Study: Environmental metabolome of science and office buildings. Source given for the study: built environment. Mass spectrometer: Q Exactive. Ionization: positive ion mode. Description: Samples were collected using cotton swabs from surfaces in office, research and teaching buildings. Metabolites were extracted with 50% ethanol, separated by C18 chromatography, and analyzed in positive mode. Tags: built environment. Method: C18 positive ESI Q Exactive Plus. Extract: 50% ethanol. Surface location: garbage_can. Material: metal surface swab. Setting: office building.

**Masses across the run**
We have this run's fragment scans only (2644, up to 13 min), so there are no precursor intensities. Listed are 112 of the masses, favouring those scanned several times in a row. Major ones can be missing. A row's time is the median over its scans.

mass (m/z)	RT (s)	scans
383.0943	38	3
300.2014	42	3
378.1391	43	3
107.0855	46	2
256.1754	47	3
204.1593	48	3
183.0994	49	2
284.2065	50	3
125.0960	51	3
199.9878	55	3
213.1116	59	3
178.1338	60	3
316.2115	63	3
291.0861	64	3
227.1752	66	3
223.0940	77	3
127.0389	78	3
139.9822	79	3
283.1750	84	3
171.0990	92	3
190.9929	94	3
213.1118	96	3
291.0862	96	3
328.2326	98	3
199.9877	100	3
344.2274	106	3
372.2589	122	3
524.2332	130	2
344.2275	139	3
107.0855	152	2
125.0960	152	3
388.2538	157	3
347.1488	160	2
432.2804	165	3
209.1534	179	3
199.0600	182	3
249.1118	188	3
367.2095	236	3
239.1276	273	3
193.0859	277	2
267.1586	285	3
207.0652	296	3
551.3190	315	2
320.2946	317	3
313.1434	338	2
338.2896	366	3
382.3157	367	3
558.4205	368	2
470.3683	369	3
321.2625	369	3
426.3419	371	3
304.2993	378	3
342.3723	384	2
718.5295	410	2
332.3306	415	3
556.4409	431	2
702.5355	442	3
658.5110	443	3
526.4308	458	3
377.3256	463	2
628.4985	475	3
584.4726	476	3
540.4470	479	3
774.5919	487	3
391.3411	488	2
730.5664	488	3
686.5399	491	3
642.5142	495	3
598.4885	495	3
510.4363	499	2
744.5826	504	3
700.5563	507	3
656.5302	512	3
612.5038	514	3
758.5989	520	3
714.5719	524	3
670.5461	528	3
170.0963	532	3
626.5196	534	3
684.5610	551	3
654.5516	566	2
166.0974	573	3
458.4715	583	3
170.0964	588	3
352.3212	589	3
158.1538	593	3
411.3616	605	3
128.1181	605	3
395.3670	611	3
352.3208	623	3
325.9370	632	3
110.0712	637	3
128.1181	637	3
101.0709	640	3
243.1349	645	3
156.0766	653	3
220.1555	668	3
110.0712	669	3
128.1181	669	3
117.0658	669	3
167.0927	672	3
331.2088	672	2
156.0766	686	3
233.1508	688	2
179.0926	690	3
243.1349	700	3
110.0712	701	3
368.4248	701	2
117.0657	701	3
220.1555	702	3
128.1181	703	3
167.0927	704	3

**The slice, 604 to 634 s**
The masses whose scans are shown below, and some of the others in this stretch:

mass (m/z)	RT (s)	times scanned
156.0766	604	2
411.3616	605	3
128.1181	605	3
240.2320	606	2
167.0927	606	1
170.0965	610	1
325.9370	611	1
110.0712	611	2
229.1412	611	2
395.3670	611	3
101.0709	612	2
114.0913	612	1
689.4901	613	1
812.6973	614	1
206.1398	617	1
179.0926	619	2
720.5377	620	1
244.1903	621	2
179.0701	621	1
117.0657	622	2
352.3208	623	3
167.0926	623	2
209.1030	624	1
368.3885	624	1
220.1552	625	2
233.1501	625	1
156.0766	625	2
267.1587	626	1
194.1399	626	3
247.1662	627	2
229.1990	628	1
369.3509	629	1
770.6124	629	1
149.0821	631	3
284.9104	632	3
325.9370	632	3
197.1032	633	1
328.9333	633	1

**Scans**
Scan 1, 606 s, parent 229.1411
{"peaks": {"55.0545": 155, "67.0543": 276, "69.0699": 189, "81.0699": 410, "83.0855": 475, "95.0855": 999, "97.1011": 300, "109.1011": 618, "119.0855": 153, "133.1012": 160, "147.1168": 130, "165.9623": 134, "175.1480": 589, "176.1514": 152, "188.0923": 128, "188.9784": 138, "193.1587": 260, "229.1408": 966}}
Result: No annotation.

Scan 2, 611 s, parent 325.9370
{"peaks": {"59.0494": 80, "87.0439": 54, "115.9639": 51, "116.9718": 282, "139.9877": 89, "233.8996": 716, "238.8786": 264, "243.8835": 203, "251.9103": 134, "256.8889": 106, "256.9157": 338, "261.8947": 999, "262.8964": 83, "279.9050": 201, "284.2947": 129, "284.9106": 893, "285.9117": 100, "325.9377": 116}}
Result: Reads as inorganic or metal-containing ion.

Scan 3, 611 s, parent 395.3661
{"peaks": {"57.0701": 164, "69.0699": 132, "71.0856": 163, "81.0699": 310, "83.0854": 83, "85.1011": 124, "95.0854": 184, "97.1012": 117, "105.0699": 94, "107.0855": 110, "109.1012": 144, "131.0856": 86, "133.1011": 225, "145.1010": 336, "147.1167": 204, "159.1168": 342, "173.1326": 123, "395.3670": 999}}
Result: Ion C29H47+, likely [M+H-2H2O]+ of C29H50O2; structure open.
Peak assignments:
395.3670 = precursor
173.1326 = C13H17+
159.1168 = C12H15+
147.1167 = C11H15+
145.1010 = C11H13+
133.1011 = C10H13+
131.0856 = C10H11+
109.1012 = C8H13+
107.0855 = C8H11+
105.0699 = C8H9+
97.1012 = C7H13+
95.0854 = C7H11+
85.1011 = C6H13+
83.0854 = C6H11+
81.0699 = C6H9+
71.0856 = C5H11+
69.0699 = C5H9+
57.0701 = C4H9+

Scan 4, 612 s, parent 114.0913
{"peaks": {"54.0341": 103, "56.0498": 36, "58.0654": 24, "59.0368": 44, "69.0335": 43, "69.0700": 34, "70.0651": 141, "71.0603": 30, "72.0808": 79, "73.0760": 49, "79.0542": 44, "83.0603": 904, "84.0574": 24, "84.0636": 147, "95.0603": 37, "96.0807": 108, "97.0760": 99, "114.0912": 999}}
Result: Ion C6H12NO+, likely [M+H]+ of C6H11NO; structure open.

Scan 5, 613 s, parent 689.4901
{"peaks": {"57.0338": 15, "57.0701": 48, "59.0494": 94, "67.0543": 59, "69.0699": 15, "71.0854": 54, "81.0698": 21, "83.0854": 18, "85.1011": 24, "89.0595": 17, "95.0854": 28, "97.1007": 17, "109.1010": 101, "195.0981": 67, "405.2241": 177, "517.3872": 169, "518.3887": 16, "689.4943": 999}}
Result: Small ions: 109.1010 C8H13+, 97.1007 C7H13+, 95.0854 C7H11+, 89.0595 C4H9O2+, 85.1011 C6H13+, 83.0854 C6H11+, 81.0698 C6H9+, 71.0854 C5H11+, 69.0699 C5H9+, 67.0543 C5H7+, 59.0494 C3H7O+, 57.0701 C4H9+, 57.0338 C3H5O+.

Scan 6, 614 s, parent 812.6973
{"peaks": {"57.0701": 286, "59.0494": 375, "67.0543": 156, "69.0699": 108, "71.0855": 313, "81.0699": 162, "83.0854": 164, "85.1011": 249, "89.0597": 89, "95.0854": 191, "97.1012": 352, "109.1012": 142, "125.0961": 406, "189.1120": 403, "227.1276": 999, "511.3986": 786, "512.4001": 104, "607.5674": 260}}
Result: Tentative composition C48H94NO8+.
Peak assignments:
607.5674 = C39H75O4+
511.3986 = C30H55O6+
227.1276 = C12H19O4+
189.1120 = C9H17O4+
125.0961 = C8H13O+
109.1012 = C8H13+
97.1012 = C7H13+
95.0854 = C7H11+
85.1011 = C6H13+
83.0854 = C6H11+
81.0699 = C6H9+
71.0855 = C5H11+
69.0699 = C5H9+
67.0543 = C5H7+
59.0494 = C3H7O+
57.0701 = C4H9+

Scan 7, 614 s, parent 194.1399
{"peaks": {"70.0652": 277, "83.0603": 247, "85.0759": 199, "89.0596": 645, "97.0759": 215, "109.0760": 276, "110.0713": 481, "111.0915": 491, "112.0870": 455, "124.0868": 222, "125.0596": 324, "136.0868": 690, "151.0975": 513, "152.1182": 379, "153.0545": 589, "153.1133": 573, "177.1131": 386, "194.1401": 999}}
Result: Tentative composition C9H16N5+.
Peak assignments:
194.1401 = precursor
153.1133 = C7H13N4+ loss of C2H3N
152.1182 = C8H14N3+ loss of CH2N2
151.0975 = C7H11N4+ loss of C2H5N
136.0868 = C7H10N3+ loss of C2H6N2
124.0868 = C6H10N3+ loss of C3H6N2
112.0870 = C5H10N3+ loss of C4H6N2
111.0915 = C6H11N2+ loss of C3H5N3
110.0713 = C5H8N3+ loss of C4H8N2
109.0760 = C6H9N2+ loss of C3H7N3
97.0759 = C5H9N2+ loss of C4H7N3
85.0759 = C4H9N2+
83.0603 = C4H7N2+
70.0652 = C4H8N+

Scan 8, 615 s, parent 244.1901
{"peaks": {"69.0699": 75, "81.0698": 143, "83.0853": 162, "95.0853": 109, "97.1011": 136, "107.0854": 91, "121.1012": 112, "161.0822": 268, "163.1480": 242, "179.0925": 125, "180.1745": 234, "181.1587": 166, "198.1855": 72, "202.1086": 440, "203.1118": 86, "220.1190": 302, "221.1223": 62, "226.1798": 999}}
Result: Ion C13H26NO3+, likely [M+H]+ of C13H25NO3; structure open.
Structure candidates for C13H25NO3 [M+H]+, most likely first:
0.13 13-amino-13-oxotridecanoic acid, NC(=O)CCCCCCCCCCCC(=O)O (in silico)
0.03 12-formamidododecanoic acid, O=CNCCCCCCCCCCCC(=O)O
0.84 none of these
Peak assignments:
226.1798 = C13H24NO2+ loss of H2O
198.1855 = C12H24NO+ loss of CH2O2
181.1587 = C12H21O+ loss of CH5NO2
180.1745 = C12H22N+ loss of CH2O2 + H2O
163.1480 = C12H19+
121.1012 = C9H13+
107.0854 = C8H11+
97.1011 = C7H13+
95.0853 = C7H11+
83.0853 = C6H11+
81.0698 = C6H9+
69.0699 = C5H9+

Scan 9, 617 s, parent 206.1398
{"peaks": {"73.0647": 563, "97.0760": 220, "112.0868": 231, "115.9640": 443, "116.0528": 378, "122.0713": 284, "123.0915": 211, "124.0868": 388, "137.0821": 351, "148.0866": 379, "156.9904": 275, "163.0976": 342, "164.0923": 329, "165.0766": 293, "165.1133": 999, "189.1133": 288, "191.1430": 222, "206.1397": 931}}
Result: Ion formula C10H16N5+; adduct and structure open. This scan alone may not settle the call.
Peak assignments:
206.1397 = precursor
189.1133 = C10H13N4+ loss of NH3
165.1133 = C8H13N4+ loss of C2H3N
164.0923 = C7H10N5+ loss of C3H6
163.0976 = C8H11N4+ loss of C2H5N
148.0866 = C8H10N3+ loss of C2H6N2
137.0821 = C6H9N4+ loss of C4H7N
124.0868 = C6H10N3+ loss of C4H6N2
123.0915 = C7H11N2+ loss of C3H5N3
122.0713 = C6H8N3+ loss of C4H8N2
112.0868 = C5H10N3+ loss of C5H6N2
97.0760 = C5H9N2+

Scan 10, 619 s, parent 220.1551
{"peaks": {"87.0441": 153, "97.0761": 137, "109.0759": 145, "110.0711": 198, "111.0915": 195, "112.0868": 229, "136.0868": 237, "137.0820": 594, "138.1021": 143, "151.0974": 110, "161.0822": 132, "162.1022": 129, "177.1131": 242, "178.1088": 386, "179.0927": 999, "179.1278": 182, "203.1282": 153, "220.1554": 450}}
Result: Tentative composition C11H18N5+.
Peak assignments:
220.1554 = precursor
203.1282 = C11H15N4+ loss of NH3
178.1088 = C8H12N5+ loss of C3H6
162.1022 = C9H12N3+ loss of C2H6N2
161.0822 = C8H9N4+ loss of C3H9N
151.0974 = C7H11N4+ loss of C4H7N
138.1021 = C7H12N3+ loss of C4H6N2
137.0820 = C6H9N4+ loss of C5H9N
136.0868 = C7H10N3+ loss of C4H8N2
112.0868 = C5H10N3+
111.0915 = C6H11N2+
110.0711 = C5H8N3+
109.0759 = C6H9N2+
97.0761 = C5H9N2+

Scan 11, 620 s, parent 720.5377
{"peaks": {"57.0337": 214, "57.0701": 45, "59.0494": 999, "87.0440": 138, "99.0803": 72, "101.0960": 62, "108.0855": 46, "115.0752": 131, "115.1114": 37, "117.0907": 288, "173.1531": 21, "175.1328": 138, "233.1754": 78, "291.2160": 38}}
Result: Small ions: 117.0907 C6H13O2+, 115.0752 C6H11O2+, 101.0960 C6H13O+, 99.0803 C6H11O+, 87.0440 C4H7O2+, 59.0494 C3H7O+, 57.0337 C3H5O+. Candidate ion formulas, none certain: C40H75NNaO8+ 0.12.

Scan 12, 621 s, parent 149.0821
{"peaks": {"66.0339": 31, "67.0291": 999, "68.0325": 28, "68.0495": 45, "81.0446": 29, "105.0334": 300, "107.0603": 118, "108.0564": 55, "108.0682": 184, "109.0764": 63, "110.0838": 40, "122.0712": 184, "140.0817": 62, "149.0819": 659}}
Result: Ion C7H9N4+, likely [M+H]+ of C7H8N4; structure open.
Structure candidates for C7H8N4 [M+H]+, most likely first:
0.09 (4,6-Dimethylpyrimidin-2-yl)cyanamide, Cc1cc(C)nc(NC#N)n1
0.09 (2,6-dimethylpyrimidin-4-yl)cyanamide, Cc1cc(NC#N)nc(C)n1
0.06 5,7-dimethyl-[1,2,4]triazolo[1,5-a]pyrimidine, Cc1cc(C)n2ncnc2n1
0.76 none of these
Peak assignments:
149.0819 = precursor
122.0712 = C6H8N3+ loss of HCN
109.0764 = C6H9N2+ loss of CN2
108.0682 = C6H8N2+•
108.0564 = C5H6N3+ loss of C2H3N
107.0603 = C6H7N2+ loss of CH2N2
68.0495 = C4H6N+ loss of C3H3N3
67.0291 = C3H3N2+ loss of C4H6N2

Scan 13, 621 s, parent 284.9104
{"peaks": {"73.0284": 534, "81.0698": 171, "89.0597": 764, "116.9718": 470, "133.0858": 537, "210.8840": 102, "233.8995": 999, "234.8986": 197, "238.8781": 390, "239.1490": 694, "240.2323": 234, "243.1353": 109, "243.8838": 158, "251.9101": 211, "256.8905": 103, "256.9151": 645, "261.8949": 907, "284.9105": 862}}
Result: Reads as inorganic or metal-containing ion.

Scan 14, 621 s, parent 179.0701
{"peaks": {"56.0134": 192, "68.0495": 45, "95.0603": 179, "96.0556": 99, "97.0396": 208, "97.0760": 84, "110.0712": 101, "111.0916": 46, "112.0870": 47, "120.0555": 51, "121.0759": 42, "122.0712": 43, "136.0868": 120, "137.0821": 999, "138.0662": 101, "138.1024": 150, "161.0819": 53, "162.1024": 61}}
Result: Tentative composition C10H11O3+. This spectrum alone may not be enough to confirm it. Some main peaks are unassigned, so the spectrum may be mixed.

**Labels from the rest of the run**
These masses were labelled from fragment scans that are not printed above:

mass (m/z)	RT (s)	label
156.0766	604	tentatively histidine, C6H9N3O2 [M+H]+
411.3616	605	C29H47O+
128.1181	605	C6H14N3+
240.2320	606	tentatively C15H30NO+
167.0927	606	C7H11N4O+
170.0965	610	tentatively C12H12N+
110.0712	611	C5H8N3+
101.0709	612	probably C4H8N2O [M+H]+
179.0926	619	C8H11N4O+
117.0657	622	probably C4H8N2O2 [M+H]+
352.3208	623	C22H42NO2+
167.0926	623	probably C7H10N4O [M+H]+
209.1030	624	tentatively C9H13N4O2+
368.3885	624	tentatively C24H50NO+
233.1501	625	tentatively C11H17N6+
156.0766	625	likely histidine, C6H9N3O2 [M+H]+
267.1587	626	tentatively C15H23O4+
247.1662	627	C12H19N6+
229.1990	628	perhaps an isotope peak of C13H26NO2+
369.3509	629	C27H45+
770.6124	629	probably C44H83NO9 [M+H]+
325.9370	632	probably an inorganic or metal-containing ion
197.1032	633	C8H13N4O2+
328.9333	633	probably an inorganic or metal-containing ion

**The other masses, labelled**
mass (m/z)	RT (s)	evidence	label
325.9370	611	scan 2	probably an inorganic or metal-containing ion
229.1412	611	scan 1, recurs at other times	unknown (perhaps background, or a peak's tail)
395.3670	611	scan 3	probably C29H50O2 [M+H-2H2O]+
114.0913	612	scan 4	probably C6H11NO [M+H]+
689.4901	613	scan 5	unknown
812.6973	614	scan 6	tentatively C48H94NO8+
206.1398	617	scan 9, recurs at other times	probably C10H16N5+ (perhaps background, or a peak's tail)
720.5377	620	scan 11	unknown
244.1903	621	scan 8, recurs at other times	probably C13H25NO3 [M+H]+ (perhaps background, or a peak's tail)
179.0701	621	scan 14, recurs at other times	tentatively C10H11O3+ (the spectrum may be mixed) (perhaps background, or a peak's tail)
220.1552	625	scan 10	tentatively C11H18N5+
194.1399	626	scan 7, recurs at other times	tentatively C9H16N5+ (perhaps background, or a peak's tail)
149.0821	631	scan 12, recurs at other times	probably C7H8N4 [M+H]+ (perhaps background, or a peak's tail)
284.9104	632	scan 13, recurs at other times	probably an inorganic or metal-containing ion (perhaps background, or a peak's tail)